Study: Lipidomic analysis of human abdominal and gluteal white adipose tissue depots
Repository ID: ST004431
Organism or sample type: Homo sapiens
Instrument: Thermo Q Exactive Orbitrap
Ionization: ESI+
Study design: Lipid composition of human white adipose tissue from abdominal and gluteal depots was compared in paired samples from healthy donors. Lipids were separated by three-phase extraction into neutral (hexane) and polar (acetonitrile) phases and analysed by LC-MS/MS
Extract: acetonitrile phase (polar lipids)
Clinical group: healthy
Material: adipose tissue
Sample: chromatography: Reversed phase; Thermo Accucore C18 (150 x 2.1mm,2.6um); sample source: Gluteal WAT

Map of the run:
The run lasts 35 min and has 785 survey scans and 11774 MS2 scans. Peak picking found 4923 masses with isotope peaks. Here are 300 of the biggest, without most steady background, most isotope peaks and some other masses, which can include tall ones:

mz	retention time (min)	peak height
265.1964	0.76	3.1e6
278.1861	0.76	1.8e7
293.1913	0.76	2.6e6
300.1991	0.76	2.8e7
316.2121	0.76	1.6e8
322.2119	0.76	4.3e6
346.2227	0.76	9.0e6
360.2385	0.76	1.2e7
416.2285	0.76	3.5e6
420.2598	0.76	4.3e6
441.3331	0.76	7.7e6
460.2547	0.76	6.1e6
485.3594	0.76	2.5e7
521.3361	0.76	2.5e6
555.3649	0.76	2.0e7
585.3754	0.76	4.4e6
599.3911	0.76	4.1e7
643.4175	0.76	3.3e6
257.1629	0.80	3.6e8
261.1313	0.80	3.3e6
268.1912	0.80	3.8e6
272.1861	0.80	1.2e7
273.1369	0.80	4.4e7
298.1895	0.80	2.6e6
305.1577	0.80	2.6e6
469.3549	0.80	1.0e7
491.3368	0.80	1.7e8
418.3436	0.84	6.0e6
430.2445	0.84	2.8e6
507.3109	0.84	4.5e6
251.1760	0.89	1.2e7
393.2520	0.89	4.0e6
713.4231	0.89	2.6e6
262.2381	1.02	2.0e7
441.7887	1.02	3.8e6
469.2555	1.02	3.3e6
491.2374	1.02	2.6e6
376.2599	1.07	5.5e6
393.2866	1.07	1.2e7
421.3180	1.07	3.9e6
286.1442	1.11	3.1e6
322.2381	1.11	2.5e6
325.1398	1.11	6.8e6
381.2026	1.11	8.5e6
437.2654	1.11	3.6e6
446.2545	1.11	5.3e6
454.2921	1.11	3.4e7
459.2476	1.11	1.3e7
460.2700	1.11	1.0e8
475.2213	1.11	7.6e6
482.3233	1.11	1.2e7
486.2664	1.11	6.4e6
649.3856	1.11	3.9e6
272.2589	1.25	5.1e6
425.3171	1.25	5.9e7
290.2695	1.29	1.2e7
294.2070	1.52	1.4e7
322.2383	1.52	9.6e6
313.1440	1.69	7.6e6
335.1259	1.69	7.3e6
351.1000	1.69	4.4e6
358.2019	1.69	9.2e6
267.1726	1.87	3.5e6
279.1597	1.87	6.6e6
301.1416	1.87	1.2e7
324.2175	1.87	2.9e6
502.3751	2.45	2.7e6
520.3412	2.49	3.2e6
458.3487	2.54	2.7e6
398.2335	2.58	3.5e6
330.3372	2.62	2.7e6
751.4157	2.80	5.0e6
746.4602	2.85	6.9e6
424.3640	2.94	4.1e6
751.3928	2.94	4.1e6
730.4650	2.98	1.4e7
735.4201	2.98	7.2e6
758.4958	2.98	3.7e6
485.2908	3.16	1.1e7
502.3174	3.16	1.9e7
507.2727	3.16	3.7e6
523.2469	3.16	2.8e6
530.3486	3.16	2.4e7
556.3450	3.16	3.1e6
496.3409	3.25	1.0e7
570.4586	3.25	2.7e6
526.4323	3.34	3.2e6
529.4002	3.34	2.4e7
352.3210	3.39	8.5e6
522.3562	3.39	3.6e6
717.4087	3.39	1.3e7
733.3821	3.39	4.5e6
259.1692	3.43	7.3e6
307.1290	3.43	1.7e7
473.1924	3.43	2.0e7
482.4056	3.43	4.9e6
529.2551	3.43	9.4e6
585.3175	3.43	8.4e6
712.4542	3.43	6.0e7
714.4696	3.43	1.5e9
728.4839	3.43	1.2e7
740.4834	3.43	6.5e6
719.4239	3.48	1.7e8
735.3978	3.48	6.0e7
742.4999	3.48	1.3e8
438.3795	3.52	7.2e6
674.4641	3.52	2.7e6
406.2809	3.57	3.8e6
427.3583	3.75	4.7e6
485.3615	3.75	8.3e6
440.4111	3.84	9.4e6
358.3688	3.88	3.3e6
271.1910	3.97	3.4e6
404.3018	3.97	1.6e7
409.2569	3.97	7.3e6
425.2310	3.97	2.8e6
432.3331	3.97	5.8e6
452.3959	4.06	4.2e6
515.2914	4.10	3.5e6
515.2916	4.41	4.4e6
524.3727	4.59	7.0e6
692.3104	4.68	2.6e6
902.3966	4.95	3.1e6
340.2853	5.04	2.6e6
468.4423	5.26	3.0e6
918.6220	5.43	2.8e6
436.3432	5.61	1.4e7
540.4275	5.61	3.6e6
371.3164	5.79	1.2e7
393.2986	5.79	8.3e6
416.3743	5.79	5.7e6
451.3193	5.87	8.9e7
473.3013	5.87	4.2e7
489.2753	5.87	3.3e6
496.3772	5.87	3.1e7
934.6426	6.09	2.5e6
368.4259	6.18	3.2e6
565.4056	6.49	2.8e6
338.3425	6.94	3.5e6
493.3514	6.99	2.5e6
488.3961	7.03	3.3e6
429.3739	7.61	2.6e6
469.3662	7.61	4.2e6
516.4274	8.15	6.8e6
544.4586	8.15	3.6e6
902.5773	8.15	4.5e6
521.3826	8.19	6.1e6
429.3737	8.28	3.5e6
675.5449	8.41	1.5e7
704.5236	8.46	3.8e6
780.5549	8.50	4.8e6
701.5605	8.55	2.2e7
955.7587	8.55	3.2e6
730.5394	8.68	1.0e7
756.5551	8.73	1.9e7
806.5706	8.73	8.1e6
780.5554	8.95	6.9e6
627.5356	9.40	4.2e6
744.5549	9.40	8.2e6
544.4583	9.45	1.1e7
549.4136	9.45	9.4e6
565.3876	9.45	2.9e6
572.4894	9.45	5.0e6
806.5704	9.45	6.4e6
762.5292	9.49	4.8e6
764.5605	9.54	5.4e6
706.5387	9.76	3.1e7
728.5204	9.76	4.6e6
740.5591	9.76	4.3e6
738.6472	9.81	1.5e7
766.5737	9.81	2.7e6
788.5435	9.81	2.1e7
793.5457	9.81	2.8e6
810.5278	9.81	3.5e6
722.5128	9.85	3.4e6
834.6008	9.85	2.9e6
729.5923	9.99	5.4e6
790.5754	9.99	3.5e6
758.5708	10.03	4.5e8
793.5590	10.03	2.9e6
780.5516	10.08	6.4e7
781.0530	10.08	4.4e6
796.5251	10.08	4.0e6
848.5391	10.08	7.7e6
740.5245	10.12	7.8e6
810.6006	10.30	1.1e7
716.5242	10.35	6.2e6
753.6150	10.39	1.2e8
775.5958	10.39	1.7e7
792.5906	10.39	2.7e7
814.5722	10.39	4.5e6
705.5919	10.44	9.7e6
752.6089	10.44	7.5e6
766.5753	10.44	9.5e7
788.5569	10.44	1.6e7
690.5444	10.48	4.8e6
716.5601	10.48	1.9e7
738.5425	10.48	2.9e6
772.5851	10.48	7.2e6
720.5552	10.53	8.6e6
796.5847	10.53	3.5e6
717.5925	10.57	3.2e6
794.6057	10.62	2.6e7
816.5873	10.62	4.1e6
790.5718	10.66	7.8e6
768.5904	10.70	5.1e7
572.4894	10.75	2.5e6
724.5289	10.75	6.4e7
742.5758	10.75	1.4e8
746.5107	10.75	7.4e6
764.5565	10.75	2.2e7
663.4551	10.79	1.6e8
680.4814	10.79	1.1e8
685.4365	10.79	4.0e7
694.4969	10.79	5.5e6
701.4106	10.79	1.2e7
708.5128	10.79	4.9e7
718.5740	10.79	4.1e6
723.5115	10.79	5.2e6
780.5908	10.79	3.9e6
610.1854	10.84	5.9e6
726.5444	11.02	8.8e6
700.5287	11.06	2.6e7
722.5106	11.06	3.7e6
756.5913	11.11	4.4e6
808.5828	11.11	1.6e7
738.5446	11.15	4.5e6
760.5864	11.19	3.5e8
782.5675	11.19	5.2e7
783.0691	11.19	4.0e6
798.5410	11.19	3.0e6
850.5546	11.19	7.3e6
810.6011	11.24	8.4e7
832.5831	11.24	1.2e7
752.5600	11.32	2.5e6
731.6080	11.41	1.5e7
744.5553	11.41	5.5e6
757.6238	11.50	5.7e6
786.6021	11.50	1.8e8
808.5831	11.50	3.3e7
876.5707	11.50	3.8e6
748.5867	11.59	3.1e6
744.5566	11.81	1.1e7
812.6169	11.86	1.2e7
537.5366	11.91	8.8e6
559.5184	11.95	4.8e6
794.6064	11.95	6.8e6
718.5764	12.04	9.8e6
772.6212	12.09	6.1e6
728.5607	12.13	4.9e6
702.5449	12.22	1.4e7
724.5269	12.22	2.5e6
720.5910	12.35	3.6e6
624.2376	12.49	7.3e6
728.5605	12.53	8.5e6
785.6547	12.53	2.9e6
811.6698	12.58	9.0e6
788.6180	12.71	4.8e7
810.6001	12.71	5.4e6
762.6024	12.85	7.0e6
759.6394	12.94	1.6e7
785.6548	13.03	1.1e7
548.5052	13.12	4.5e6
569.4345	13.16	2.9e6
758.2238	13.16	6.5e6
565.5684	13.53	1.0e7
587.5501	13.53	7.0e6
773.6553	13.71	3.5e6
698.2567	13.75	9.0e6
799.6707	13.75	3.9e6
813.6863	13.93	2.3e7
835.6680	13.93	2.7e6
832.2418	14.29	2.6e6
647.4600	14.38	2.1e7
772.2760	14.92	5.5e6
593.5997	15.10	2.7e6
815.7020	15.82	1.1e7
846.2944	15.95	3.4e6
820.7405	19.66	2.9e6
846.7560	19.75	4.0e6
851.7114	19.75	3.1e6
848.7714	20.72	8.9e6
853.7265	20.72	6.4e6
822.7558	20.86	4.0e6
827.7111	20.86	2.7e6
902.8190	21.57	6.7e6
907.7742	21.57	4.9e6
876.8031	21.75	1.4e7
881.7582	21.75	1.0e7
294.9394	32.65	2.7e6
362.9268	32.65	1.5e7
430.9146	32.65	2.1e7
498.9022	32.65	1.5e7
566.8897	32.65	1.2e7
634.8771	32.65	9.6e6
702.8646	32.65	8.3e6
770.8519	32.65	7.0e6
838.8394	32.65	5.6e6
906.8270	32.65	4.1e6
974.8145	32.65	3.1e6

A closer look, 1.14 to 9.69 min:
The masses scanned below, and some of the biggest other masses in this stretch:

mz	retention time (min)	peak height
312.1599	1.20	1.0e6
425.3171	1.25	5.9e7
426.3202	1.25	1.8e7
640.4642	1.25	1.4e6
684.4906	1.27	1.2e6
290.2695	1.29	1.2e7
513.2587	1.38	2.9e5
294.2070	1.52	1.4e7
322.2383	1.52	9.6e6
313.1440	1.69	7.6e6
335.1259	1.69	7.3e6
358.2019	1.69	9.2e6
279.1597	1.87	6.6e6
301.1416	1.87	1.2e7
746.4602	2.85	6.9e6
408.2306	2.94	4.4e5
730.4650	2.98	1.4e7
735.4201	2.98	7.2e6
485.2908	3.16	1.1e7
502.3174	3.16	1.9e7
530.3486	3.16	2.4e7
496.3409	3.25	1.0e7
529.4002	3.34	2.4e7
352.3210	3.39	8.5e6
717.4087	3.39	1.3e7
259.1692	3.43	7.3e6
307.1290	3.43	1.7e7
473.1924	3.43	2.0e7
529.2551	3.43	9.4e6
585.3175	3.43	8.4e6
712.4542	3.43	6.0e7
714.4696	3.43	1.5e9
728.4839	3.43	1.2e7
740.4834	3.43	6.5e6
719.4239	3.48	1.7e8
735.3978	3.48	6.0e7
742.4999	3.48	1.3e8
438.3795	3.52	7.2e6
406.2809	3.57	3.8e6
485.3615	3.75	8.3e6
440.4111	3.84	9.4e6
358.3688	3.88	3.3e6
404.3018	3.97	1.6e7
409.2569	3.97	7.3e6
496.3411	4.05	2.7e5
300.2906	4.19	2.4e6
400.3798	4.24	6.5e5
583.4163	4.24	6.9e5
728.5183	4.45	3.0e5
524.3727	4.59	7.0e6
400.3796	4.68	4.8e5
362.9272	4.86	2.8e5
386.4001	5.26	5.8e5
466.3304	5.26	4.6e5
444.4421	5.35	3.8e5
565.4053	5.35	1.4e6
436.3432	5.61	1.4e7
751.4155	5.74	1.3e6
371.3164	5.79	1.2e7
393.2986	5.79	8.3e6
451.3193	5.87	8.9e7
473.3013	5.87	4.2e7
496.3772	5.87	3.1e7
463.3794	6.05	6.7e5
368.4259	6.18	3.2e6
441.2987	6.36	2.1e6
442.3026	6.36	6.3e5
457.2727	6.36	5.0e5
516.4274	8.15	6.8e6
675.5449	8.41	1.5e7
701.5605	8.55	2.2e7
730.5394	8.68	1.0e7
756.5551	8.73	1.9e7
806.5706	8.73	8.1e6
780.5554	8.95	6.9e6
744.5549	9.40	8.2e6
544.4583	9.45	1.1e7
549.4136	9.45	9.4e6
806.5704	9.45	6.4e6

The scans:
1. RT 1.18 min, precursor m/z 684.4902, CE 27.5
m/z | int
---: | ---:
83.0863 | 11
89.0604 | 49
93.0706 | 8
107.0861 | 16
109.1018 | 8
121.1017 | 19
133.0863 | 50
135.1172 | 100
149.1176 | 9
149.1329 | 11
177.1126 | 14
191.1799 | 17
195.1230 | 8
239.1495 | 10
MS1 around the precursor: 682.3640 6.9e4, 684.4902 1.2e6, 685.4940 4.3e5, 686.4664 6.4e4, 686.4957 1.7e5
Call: Ion C34H70NO12+, likely [M+NH4]+ of C34H66O12; structure open.
Possible structures for C34H66O12 [M+NH4]+ (probability):
- 0.35 CC(C)CC(C)(C#CC(C)(CC(C)C)OCCOCCOCCOCCOCCO)OCCOCCOCCOCCOCCO
- 0.65 none of these
Annotated peaks:
- m/z 83.0863 C6H11+
- m/z 89.0604 C4H9O2+
- m/z 93.0706 C7H9+
- m/z 107.0861 C8H11+
- m/z 109.1018 C8H13+
- m/z 121.1017 C9H13+
- m/z 133.0863 C6H13O3+
- m/z 135.1172 C10H15+
- m/z 149.1176 C7H17O3+
- m/z 149.1329 C11H17+
- m/z 177.1126 C8H17O4+
- m/z 191.1799 C14H23+
- m/z 195.1230 C8H19O5+
- m/z 239.1495 C10H23O6+

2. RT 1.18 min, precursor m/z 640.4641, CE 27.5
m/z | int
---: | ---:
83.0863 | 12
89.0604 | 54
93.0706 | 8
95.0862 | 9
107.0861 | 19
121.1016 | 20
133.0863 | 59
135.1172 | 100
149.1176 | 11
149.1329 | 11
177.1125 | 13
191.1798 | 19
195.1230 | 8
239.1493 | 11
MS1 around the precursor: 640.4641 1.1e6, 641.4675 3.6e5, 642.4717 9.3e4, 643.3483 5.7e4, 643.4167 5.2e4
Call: Tentative composition C32H66NO11+. This spectrum alone may not be enough to confirm it.
Annotated peaks:
- m/z 83.0863 C6H11+
- m/z 89.0604 C4H9O2+
- m/z 93.0706 C7H9+
- m/z 95.0862 C7H11+
- m/z 107.0861 C8H11+
- m/z 121.1016 C9H13+
- m/z 133.0863 C6H13O3+
- m/z 135.1172 C10H15+
- m/z 149.1176 C7H17O3+
- m/z 149.1329 C11H17+
- m/z 177.1125 C8H17O4+
- m/z 191.1798 C14H23+
- m/z 195.1230 C8H19O5+
- m/z 239.1493 C10H23O6+

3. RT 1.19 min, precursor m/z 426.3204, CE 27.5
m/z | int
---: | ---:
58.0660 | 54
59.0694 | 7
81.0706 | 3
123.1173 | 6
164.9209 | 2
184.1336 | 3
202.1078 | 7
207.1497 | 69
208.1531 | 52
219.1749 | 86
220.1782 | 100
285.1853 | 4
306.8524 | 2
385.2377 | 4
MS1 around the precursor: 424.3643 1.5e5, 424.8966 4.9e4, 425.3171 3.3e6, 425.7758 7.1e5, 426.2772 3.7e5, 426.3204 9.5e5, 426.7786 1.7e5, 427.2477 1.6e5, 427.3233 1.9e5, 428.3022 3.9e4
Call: The ion is C27H41N2O2+. The selected precursor is its M+1 isotope peak.

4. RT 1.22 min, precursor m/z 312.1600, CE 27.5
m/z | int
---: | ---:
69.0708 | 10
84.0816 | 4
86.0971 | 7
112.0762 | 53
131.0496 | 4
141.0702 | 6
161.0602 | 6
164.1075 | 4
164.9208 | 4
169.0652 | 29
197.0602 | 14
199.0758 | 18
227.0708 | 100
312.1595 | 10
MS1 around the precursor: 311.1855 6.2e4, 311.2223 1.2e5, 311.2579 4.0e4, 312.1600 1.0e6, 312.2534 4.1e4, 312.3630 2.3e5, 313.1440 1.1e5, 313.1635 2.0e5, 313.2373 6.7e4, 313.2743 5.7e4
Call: Likely Piperettine, O=C(C=CC=CC=Cc1ccc2c(c1)OCO2)N1CCCCC1 (C19H21NO3, [M+H]+). Class: Benzodioxoles.
Possible structures for C19H21NO3 [M+H]+ (probability):
- 0.72 Piperettine, O=C(C=CC=CC=Cc1ccc2c(c1)OCO2)N1CCCCC1
- 0.28 none of these
Annotated peaks:
- m/z 69.0708 C5H9+
- m/z 84.0816 C5H10N+ tetrahydropyridinium (piperidine type)
- m/z 86.0971 C5H12N+
- m/z 112.0762 C6H10NO+
- m/z 131.0496 C9H7O+
- m/z 141.0702 C11H9+
- m/z 161.0602 C10H9O2+
- m/z 164.1075 C10H14NO+
- m/z 169.0652 C12H9O+
- m/z 197.0602 C13H9O2+
- m/z 199.0758 C13H11O2+
- m/z 227.0708 C14H11O3+ (loss of C5H11N)
- m/z 312.1595 C19H22NO3+ (precursor)

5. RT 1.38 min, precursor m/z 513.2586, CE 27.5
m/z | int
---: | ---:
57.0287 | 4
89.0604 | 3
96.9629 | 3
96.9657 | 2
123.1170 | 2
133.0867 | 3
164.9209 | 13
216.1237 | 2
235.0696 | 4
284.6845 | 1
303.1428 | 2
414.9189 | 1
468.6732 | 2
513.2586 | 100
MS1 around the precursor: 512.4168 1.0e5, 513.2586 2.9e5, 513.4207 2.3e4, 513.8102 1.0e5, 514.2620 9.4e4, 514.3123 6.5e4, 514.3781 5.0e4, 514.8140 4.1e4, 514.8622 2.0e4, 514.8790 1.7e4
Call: Fragments with one fitting formula: 133.0867 C6H13O3+, 123.1170 C9H15+, 89.0604 C4H9O2+. Often a marker: 133.0867 (polyethylene glycol unit), 89.0604 (polyethylene glycol unit); isomers are possible. No confident formula. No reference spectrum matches.

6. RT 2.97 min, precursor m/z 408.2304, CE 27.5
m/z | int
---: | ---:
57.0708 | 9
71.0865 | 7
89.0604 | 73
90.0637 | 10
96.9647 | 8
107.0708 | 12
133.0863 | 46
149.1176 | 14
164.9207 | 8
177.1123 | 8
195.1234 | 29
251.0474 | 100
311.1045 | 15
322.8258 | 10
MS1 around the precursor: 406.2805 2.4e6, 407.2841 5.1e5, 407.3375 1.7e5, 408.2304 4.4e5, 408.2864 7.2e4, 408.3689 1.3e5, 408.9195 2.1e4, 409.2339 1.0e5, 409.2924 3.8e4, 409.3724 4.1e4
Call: Fragments with one fitting formula: 149.1176 C7H17O3+, 133.0863 C6H13O3+, 107.0708 C4H11O3+, 89.0604 C4H9O2+. Often a marker: 133.0863 (polyethylene glycol unit), 89.0604 (polyethylene glycol unit); isomers are possible. No confident formula. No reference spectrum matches.

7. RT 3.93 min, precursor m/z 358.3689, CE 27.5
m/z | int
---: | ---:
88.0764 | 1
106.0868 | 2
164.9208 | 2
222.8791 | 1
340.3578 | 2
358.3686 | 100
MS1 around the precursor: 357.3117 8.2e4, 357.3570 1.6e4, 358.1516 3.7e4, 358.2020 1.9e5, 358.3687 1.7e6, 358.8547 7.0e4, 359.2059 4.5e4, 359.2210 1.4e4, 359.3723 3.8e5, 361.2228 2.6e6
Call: The ion is C22H48NO2+.
Annotated peaks:
- m/z 88.0764 C4H10NO+
- m/z 106.0868 C4H12NO2+
- m/z 340.3578 C22H46NO+ (loss of H2O)
- m/z 358.3686 C22H48NO2+ (precursor)

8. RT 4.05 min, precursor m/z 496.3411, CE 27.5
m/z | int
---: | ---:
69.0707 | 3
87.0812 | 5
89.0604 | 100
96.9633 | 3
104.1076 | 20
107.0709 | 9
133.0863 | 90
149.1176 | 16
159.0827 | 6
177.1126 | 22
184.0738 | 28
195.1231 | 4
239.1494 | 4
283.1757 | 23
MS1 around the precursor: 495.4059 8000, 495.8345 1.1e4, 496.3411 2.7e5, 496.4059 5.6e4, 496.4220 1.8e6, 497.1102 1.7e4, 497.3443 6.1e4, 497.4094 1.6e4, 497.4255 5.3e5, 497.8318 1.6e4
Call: The ion is C24H51NO7P+. Class: Glycerophospholipids.
Annotated peaks:
- m/z 87.0812 C5H11O+
- m/z 104.1076 C5H14NO+
- m/z 107.0709 C4H11O3+
- m/z 149.1176 C7H17O3+
- m/z 184.0738 C5H15NO4P+

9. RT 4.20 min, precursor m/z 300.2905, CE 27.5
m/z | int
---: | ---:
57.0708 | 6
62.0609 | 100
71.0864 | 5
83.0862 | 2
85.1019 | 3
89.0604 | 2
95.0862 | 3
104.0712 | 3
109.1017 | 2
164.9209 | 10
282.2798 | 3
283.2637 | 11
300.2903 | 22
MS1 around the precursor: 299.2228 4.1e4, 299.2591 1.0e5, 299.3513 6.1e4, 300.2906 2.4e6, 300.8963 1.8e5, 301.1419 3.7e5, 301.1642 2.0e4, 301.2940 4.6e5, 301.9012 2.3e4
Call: Level 2: Palmitoylethanolamide | C18H37NO2 | [M+H]+ | CCCCCCCCCCCCCCCC(=O)NCCO In shorthand, NAE 16:0. Branching and double-bond position are not determined by this spectrum.
Annotated peaks:
- m/z 57.0708 C4H9+
- m/z 62.0609 C2H8NO+
- m/z 71.0864 C5H11+
- m/z 83.0862 C6H11+
- m/z 85.1019 C6H13+
- m/z 95.0862 C7H11+
- m/z 109.1017 C8H13+
- m/z 282.2798 C18H36NO+ (loss of H2O)
- m/z 283.2637 C18H35O2+ (loss of NH3)
- m/z 300.2903 C18H38NO2+ (precursor)

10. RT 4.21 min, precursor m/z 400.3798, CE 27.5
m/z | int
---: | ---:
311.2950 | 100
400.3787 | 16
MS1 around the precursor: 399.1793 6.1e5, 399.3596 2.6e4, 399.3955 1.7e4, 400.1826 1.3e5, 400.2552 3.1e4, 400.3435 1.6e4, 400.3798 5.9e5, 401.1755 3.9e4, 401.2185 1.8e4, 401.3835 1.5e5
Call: The ion is C24H50NO3+.
Annotated peaks:
- m/z 311.2950 C20H39O2+ (loss of C4H11NO)
- m/z 400.3787 C24H50NO3+ (precursor)

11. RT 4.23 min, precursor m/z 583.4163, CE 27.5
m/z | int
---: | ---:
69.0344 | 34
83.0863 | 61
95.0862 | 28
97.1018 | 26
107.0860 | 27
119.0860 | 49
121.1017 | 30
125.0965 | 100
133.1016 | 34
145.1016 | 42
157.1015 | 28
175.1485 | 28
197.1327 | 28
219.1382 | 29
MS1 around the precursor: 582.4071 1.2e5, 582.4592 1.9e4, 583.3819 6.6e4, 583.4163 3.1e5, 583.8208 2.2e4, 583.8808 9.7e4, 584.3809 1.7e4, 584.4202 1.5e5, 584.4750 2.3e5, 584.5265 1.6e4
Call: The ion is C40H55O3+. Class: Prenol lipids.
Annotated peaks:
- m/z 69.0344 C4H5O+
- m/z 83.0863 C6H11+
- m/z 95.0862 C7H11+
- m/z 97.1018 C7H13+
- m/z 107.0860 C8H11+
- m/z 119.0860 C9H11+
- m/z 121.1017 C9H13+
- m/z 125.0965 C8H13O+
- m/z 133.1016 C10H13+
- m/z 145.1016 C11H13+
- m/z 157.1015 C12H13+
- m/z 175.1485 C13H19+
- m/z 197.1327 C15H17+
- m/z 219.1382 C14H19O2+

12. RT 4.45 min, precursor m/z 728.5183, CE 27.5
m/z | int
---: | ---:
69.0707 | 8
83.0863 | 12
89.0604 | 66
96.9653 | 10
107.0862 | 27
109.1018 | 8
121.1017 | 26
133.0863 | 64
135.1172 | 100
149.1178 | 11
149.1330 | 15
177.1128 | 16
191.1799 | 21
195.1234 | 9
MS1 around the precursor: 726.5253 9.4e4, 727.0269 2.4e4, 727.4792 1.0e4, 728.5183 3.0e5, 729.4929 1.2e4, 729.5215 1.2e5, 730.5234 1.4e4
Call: Tentative composition C36H74NO13+. This spectrum alone may not be enough to confirm it.
Possible structures for C36H70O13 [M+NH4]+ (probability):
- 0.12 CCCCCCCCCC(=O)OCCOCCOCCOCCOCCOCCOCCOCCOCCOCCOC(=O)CCCCC
- 0.08 CCCCC(CC)C(=O)OCCOCCOCCOCCOCCOCCOCCOCCOCCOCCOC(=O)C(CC)CCCC
- 0.04 CCCCCCCC(=O)OCCOCCOCCOCCOCCOCCOCCOCCOCCOCCOC(=O)C(CC)CCCC
- 0.76 none of these
Annotated peaks:
- m/z 69.0707 C5H9+
- m/z 83.0863 C6H11+
- m/z 89.0604 C4H9O2+
- m/z 107.0862 C8H11+
- m/z 109.1018 C8H13+
- m/z 121.1017 C9H13+
- m/z 133.0863 C6H13O3+
- m/z 135.1172 C10H15+
- m/z 149.1178 C7H17O3+
- m/z 149.1330 C11H17+
- m/z 177.1128 C8H17O4+
- m/z 191.1799 C14H23+
- m/z 195.1234 C8H19O5+

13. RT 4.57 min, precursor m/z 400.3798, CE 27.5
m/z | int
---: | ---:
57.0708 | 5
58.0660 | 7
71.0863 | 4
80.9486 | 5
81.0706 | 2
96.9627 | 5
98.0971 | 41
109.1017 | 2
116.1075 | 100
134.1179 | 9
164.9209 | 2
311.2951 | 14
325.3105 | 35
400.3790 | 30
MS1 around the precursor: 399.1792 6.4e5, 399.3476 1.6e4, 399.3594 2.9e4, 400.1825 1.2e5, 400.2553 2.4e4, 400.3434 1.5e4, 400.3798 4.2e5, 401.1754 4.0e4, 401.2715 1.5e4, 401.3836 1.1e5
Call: Ion C24H50NO3+, likely [M+H]+ of C24H49NO3; structure open. Class: Fatty Acyls.
Possible structures for C24H49NO3 [M+H]+ (probability):
- 0.17 N,N-bis(2-hydroxypropyl)octadecanamide, CCCCCCCCCCCCCCCCCC(=O)N(CC(C)O)CC(C)O
- 0.83 none of these
Annotated peaks:
- m/z 57.0708 C4H9+
- m/z 58.0660 C3H8N+
- m/z 71.0863 C5H11+
- m/z 98.0971 C6H12N+
- m/z 116.1075 C6H14NO+
- m/z 134.1179 C6H16NO2+
- m/z 311.2951 C20H39O2+ (loss of C4H11NO)
- m/z 325.3105 C21H41O2+ (loss of C3H9NO)
- m/z 400.3790 C24H50NO3+ (precursor)

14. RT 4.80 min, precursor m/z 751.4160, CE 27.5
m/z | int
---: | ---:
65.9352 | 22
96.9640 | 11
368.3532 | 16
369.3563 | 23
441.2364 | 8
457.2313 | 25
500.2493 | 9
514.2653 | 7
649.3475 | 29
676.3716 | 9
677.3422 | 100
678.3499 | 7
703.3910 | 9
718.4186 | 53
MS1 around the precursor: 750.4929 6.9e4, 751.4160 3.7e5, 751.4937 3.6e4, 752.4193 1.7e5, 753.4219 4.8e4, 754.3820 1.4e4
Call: The ion is best explained as C39H56FN8O4S+.
Annotated peaks:
- m/z 368.3532 C23H46NO2+
- m/z 369.3563 C24H49S+
- m/z 676.3716 C38H51FN5O3S+ (loss of CH5N3O)
- m/z 677.3422 C35H46FN8O3S+ (loss of C4H10O)
- m/z 678.3499 C37H49FN5O4S+ (loss of C2H7N3)

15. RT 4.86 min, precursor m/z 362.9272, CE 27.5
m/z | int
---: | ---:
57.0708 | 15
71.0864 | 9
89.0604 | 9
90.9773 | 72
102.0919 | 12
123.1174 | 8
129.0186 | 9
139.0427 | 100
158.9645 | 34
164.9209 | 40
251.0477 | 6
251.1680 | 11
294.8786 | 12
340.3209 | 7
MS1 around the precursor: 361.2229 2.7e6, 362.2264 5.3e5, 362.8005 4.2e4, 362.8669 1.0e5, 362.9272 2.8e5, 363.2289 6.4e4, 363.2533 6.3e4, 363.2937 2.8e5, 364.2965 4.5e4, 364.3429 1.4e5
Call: Reads as salt cluster ion. The spectrum may be mixed.

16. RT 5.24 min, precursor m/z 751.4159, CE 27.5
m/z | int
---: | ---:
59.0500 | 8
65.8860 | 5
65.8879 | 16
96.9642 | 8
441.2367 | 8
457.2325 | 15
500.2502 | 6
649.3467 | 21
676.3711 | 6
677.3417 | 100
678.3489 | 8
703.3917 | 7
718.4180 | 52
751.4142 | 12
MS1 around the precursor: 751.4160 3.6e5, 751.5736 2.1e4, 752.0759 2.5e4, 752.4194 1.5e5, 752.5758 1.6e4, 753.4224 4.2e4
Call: Formula only (level 4): ion C39H56FN8O4S+; adduct uncertain.
Annotated peaks:
- m/z 59.0500 C3H7O+
- m/z 676.3711 C38H51FN5O3S+ (loss of CH5N3O)
- m/z 677.3417 C35H46FN8O3S+ (loss of C4H10O)
- m/z 703.3917 C38H52FN8O2S+ (loss of CH4O2)
- m/z 751.4142 C39H56FN8O4S+ (precursor)

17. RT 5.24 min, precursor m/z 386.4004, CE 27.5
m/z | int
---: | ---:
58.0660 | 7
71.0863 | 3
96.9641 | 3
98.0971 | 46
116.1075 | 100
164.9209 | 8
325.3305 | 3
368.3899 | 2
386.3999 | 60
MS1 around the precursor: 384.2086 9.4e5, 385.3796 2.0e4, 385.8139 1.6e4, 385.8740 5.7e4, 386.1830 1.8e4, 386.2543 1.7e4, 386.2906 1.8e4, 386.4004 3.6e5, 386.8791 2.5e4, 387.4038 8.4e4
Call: Ion C24H52NO2+, likely [M+H]+ of C24H51NO2; structure open.
Annotated peaks:
- m/z 58.0660 C3H8N+
- m/z 98.0971 C6H12N+
- m/z 116.1075 C6H14NO+
- m/z 386.3999 C24H52NO2+ (precursor)

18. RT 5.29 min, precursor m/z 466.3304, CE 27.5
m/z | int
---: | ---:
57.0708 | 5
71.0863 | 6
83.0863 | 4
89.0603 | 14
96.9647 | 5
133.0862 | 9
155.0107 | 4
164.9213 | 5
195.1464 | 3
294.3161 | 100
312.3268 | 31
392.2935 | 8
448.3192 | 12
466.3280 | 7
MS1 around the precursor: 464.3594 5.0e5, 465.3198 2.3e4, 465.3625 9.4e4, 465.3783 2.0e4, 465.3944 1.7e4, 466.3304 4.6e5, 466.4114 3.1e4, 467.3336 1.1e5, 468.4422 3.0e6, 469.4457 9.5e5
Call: Ion C23H49NO6P+, likely [M+H]+ of C23H48NO6P; structure open. Class: Glycerophospholipids.
Possible structures for C23H48NO6P [M+H]+ (probability):
- 0.04 CCCCCCCCC=CCCCCCCCCC(CN)OP(=O)(O)OCC(O)CO
- 0.04 CCCCCCCCC=CCCCCCCCCNCCOP(=O)(O)OCC(O)CO (in silico)
- 0.92 none of these
Annotated peaks:
- m/z 57.0708 C4H9+
- m/z 71.0863 C5H11+
- m/z 294.3161 C20H40N+
- m/z 312.3268 C20H42NO+
- m/z 392.2935 C20H43NO4P+ (loss of C3H6O2)
- m/z 448.3192 C23H47NO5P+ (loss of H2O)
- m/z 466.3280 C23H49NO6P+ (precursor)

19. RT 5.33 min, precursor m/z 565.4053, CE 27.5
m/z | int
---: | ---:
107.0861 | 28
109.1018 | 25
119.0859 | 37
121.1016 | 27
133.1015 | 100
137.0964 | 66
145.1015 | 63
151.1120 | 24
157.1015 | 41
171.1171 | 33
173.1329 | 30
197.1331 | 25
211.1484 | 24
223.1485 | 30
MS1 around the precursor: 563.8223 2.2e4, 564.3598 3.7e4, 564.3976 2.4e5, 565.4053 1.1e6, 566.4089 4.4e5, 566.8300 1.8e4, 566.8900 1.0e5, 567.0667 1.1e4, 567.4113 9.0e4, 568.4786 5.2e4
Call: Ion C40H53O2+, likely [M+H]+ of C40H52O2; structure open. Class: Prenol lipids.
Possible structures for C40H52O2 [M+H]+ (probability):
- 0.16 CC(C#CC1=C(C)CC(O)CC1(C)C)=CC=CC(C)=CC=CC=C(C)C=CC=C(C)C#CC1C(C)=CC(O)CC1(C)C
- 0.84 none of these
Annotated peaks:
- m/z 107.0861 C8H11+
- m/z 109.1018 C8H13+
- m/z 119.0859 C9H11+
- m/z 121.1016 C9H13+
- m/z 133.1015 C10H13+
- m/z 137.0964 C9H13O+
- m/z 145.1015 C11H13+
- m/z 151.1120 C10H15O+
- m/z 157.1015 C12H13+
- m/z 171.1171 C13H15+
- m/z 173.1329 C13H17+
- m/z 197.1331 C15H17+
- m/z 211.1484 C16H19+
- m/z 223.1485 C17H19+

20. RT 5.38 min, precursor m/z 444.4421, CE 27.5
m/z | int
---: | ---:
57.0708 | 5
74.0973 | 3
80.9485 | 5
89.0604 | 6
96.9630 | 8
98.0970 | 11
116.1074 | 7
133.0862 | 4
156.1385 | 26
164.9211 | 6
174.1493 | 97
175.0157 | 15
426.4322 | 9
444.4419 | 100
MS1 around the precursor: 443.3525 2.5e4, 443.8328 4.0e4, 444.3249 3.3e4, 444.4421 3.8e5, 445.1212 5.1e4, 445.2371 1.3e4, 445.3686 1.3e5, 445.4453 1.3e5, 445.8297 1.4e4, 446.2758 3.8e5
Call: Ion C27H58NO3+, likely [M+H]+ of C27H57NO3; structure open.
Possible structures for C27H57NO3 [M+H]+ (probability):
- 0.10 CCCCCCCCCCCCCCCCCCOC(C)CN(CC(C)O)CC(C)O (in silico)
- 0.90 none of these
Annotated peaks:
- m/z 57.0708 C4H9+
- m/z 98.0970 C6H12N+
- m/z 116.1074 C6H14NO+
- m/z 156.1385 C9H18NO+
- m/z 174.1493 C9H20NO2+
- m/z 426.4322 C27H56NO2+ (loss of H2O)
- m/z 444.4419 C27H58NO3+ (precursor)

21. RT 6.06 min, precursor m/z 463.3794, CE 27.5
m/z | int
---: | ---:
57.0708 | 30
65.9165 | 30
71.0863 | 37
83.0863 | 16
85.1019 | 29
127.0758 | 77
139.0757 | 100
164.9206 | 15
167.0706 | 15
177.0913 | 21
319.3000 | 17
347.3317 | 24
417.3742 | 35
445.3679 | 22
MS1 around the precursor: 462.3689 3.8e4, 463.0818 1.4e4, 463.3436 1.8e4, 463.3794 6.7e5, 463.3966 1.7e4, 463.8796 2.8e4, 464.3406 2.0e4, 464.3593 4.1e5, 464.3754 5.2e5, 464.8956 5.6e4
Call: The ion is C29H51O4+.
Possible structures for C29H50O4 [M+H]+ (probability):
- 0.13 CC1=C(C)C(=O)C2(CCC(C)(O)CCCC(C)CCCC(C)CCCC(C)C)OC2(C)C1=O
- 0.13 Alpha-Tocospiro A, CC(=O)C1(O)C(C)=C(C)C(=O)C12CCC(C)(CCCC(C)CCCC(C)CCCC(C)C)O2
- 0.10 CC1=C(CCC(C)(O)CCCC(C)CCCC(C)CCCC(C)C)C(=O)C2(C)OC2(C)C1=O
- 0.08 CC1=C2CCC(C)(CCCC(C)CCCC(C)CCCC(C)C)OC23OC3(C)C(C)(O)C1=O
- 0.07 CC1=C(C)C(=O)C2(C)OC(C)(CCCC(C)CCCC(C)CCCC(C)C)CCC2(O)C1=O
- 0.49 none of these
Annotated peaks:
- m/z 57.0708 C4H9+
- m/z 71.0863 C5H11+
- m/z 83.0863 C6H11+
- m/z 85.1019 C6H13+
- m/z 127.0758 C7H11O2+
- m/z 139.0757 C8H11O2+
- m/z 167.0706 C9H11O3+
- m/z 177.0913 C11H13O2+
- m/z 319.3000 C22H39O+
- m/z 347.3317 C24H43O+
- m/z 417.3742 C28H49O2+ (loss of CH2O2)
- m/z 445.3679 C29H49O3+ (loss of H2O)

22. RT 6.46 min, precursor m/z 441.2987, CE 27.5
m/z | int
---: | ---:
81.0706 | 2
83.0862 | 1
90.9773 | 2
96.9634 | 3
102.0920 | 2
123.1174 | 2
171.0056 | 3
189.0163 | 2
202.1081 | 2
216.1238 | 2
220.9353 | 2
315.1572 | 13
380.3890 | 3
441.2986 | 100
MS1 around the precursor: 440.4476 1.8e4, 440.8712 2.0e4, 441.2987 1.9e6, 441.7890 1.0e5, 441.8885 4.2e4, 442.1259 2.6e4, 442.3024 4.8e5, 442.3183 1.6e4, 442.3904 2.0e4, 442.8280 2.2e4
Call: [M+Na]+ of C26H42O4; probably Diisononyl phthalate, CC(C)CCCCCCOC(=O)c1ccccc1C(=O)OCCCCCCC(C)C or a near isomer. Class: Benzene and substituted derivatives.
Annotated peaks:
- m/z 81.0706 C6H9+
- m/z 83.0862 C6H11+
- m/z 123.1174 C9H15+
- m/z 189.0163 C8H6NaO4+
- m/z 315.1572 C17H24NaO4+
- m/z 441.2986 C26H42NaO4+ (precursor)

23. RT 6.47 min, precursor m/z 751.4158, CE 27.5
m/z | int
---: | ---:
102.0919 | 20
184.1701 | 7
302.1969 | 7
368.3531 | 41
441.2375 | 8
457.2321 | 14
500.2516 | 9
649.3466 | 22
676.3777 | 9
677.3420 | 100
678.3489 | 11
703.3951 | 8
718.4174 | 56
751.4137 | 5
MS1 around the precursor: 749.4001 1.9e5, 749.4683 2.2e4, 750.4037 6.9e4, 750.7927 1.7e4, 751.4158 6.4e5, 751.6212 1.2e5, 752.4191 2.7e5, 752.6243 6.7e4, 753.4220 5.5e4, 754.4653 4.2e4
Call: Fragments with one fitting formula: 102.0919 C5H12NO+. Tentative formulas, best first: C35H64N2O13P+, score 0.29. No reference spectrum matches.

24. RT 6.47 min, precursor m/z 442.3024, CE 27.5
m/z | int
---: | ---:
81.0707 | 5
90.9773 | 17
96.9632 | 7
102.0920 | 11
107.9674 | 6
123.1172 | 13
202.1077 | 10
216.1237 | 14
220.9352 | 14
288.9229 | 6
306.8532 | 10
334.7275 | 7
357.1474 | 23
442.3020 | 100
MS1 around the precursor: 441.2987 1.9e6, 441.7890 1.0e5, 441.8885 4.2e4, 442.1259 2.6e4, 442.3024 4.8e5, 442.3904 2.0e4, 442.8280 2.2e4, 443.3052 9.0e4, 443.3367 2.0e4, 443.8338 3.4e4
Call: Fragments with one fitting formula: 123.1172 C9H15+, 102.0920 C5H12NO+. No confident formula. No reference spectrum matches.

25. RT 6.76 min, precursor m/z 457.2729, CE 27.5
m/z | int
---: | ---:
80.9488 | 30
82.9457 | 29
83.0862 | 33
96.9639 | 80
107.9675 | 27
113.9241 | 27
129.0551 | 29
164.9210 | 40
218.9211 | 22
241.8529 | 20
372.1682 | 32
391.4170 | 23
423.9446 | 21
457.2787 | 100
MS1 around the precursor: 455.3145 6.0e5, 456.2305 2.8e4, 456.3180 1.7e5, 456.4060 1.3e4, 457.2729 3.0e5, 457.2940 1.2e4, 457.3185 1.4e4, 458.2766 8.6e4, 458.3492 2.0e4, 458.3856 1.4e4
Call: This mass peaks at the same time as that of scan 22, and the two masses fit one molecule, C26H42O4, as [M+Na]+ there and [M+K]+ here. From this scan alone: Fragments with one fitting formula: 129.0551 C6H9O3+, 83.0862 C6H11+. No confident formula. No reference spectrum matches.

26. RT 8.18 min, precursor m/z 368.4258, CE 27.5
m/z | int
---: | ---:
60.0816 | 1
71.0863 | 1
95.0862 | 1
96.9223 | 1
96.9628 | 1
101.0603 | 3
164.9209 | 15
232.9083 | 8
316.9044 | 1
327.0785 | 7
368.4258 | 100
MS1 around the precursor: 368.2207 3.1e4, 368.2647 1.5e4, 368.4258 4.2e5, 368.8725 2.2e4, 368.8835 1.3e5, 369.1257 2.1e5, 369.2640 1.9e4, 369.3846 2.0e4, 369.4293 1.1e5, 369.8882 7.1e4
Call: Tentative composition C25H54N+.

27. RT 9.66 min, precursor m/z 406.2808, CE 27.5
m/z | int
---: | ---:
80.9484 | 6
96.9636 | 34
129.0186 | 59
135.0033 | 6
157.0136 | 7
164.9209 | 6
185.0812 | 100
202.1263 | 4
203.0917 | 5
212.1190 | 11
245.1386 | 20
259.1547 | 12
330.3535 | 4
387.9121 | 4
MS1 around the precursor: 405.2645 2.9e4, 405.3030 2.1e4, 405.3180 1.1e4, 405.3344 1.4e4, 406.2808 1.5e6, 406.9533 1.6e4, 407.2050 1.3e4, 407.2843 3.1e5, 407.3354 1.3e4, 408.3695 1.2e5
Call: [M+NH4]+ of C20H36O7; a weak lead is CCCCCCOC(=O)C(O)(CC(=O)OCCCC)CC(=O)OCCCC or something close to it. Class: Carboxylic acids and derivatives.
Possible structures for C20H36O7 [M+NH4]+ (probability):
- 0.41 CCCCCCOC(=O)C(O)(CC(=O)OCCCC)CC(=O)OCCCC
- 0.07 CCCCCCOC(=O)CC(O)(CC(=O)OCCCC)C(=O)OCCCC (in silico)
- 0.52 none of these
Annotated peaks:
- m/z 129.0186 C5H5O4+
- m/z 157.0136 C6H5O5+
- m/z 185.0812 C9H13O4+
- m/z 203.0917 C9H15O5+
- m/z 245.1386 C12H21O5+
- m/z 259.1547 C13H23O5+

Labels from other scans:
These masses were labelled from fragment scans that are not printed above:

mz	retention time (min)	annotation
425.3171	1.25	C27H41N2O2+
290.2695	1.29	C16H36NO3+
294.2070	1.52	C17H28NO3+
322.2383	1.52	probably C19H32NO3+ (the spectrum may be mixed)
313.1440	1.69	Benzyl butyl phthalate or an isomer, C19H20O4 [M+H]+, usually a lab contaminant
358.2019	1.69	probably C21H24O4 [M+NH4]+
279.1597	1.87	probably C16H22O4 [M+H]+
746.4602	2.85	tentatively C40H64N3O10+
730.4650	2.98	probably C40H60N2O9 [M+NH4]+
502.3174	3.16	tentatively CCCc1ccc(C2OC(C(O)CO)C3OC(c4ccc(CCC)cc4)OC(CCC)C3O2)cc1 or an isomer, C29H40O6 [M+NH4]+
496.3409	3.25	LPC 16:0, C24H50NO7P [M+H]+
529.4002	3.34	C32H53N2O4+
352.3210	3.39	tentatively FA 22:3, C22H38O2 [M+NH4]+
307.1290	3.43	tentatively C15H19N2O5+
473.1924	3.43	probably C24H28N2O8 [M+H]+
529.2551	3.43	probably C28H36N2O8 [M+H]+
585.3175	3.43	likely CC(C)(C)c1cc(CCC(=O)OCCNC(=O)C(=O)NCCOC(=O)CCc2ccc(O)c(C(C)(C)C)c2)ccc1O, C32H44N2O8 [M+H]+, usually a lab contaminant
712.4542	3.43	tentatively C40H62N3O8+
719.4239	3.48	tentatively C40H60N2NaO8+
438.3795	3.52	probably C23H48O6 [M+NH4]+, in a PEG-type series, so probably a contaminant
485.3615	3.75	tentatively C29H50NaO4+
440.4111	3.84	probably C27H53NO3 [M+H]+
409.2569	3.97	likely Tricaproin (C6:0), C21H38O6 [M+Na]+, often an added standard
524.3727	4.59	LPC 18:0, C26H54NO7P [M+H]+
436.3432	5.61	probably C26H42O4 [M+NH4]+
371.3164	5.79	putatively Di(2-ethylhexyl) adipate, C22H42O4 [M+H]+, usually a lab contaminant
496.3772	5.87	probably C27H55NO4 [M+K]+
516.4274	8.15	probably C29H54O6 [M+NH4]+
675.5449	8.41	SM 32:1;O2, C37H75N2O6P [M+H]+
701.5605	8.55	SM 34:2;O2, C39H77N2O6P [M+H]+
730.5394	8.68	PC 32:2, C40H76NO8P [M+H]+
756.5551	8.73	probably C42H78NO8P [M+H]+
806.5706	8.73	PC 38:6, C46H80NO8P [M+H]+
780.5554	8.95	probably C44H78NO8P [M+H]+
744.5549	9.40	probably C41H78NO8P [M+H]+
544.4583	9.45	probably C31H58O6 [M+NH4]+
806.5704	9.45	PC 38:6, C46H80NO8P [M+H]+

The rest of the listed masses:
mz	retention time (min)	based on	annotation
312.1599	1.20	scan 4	likely Piperettine, C19H21NO3 [M+H]+
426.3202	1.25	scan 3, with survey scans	probably an isotope peak of 425.3171
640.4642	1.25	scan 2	tentatively C32H66NO11+
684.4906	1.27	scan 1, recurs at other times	probably C34H66O12 [M+NH4]+ (perhaps background, or a peak's tail)
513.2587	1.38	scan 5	no label
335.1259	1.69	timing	probably [M+Na]+ of the molecule that gives 313.1440 (Benzyl butyl phthalate or an isomer), usually a lab contaminant
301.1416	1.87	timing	probably [M+Na]+ of the molecule that gives 279.1597 (C16H22O4)
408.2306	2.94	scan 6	no label
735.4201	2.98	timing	probably [M+Na]+ of the molecule that gives 730.4650 (C40H60N2O9)
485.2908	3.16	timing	probably [M+H]+ of the molecule that gives 502.3174 (C29H40O6)
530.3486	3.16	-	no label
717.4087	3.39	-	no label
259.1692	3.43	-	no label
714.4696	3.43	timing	probably [M+NH4]+ of the molecule that gives 719.4239 (tentatively C40H60N2O8)
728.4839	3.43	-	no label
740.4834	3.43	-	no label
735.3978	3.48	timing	probably [M+K]+ of the molecule that gives 719.4239 (tentatively C40H60N2O8)
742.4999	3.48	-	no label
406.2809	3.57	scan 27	tentatively CCCCCCOC(=O)C(O)(CC(=O)OCCCC)CC(=O)OCCCC or an isomer, C20H36O7 [M+NH4]+, usually a lab contaminant
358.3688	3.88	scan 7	C22H48NO2+
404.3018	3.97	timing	probably [M+NH4]+ of the molecule that gives 409.2569 (likely Tricaproin (C6:0)), often an added standard
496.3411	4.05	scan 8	C24H51NO7P+
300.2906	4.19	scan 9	putatively Palmitoylethanolamide or an isomer, C18H37NO2 [M+H]+
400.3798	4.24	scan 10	C24H50NO3+
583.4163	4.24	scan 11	C40H55O3+
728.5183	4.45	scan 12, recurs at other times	tentatively C36H74NO13+ (perhaps background, or a peak's tail)
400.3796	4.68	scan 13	probably C24H49NO3 [M+H]+
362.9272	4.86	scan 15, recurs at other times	probably a salt cluster ion (perhaps background, or a peak's tail)
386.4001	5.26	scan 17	probably C24H51NO2 [M+H]+
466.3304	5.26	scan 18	probably C23H48NO6P [M+H]+
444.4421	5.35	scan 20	probably C27H57NO3 [M+H]+
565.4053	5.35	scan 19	probably C40H52O2 [M+H]+
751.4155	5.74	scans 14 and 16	C39H56FN8O4S+
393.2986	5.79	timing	probably [M+Na]+ of the molecule that gives 371.3164 (putatively Di(2-ethylhexyl) adipate), usually a lab contaminant
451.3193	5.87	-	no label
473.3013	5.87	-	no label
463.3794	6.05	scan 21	C29H51O4+
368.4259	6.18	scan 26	tentatively C25H54N+
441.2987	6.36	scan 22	likely Diisononyl phthalate or an isomer, C26H42O4 [M+Na]+, usually a lab contaminant
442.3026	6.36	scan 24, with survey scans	probably an isotope peak of 441.2987
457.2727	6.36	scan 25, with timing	probably [M+K]+ of the molecule that gives 441.2987 (likely Diisononyl phthalate or an isomer), usually a lab contaminant
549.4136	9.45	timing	probably [M+Na]+ of the molecule that gives 544.4583 (C31H58O6)

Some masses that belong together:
- At 1.69 min, 2 masses probably come from one molecule, Benzyl butyl phthalate or an isomer (C19H20O4), usually a lab contaminant: 313.1440 [M+H]+ and 335.1259 [M+Na]+.
- At 1.87 min, 2 masses probably come from one molecule, C16H22O4: 279.1597 [M+H]+ and 301.1416 [M+Na]+.
- At 2.98 min, 2 masses probably come from one molecule, C40H60N2O9: 730.4650 [M+NH4]+ and 735.4201 [M+Na]+.
- At 3.16 min, 2 masses probably come from one molecule, tentatively CCCc1ccc(C2OC(C(O)CO)C3OC(c4ccc(CCC)cc4)OC(CCC)C3O2)cc1 or an isomer (C29H40O6): 502.3174 [M+NH4]+ and 485.2908 [M+H]+.
- At 3.48 min, 3 masses probably come from one molecule, C40H60N2O8: 719.4239 [M+Na]+, 714.4696 [M+NH4]+ and 735.3978 [M+K]+.
- At 3.97 min, 2 masses probably come from one molecule, likely Tricaproin (C6:0) (C21H38O6), often an added standard: 409.2569 [M+Na]+ and 404.3018 [M+NH4]+.
- At 5.79 min, 2 masses probably come from one molecule, putatively Di(2-ethylhexyl) adipate (C22H42O4), usually a lab contaminant: 371.3164 [M+H]+ and 393.2986 [M+Na]+.
- At 6.36 min, 2 masses probably come from one molecule, likely Diisononyl phthalate or an isomer (C26H42O4), usually a lab contaminant: 441.2987 [M+Na]+ and 457.2727 [M+K]+.
- At 9.45 min, 2 masses probably come from one molecule, C31H58O6: 544.4583 [M+NH4]+ and 549.4136 [M+Na]+.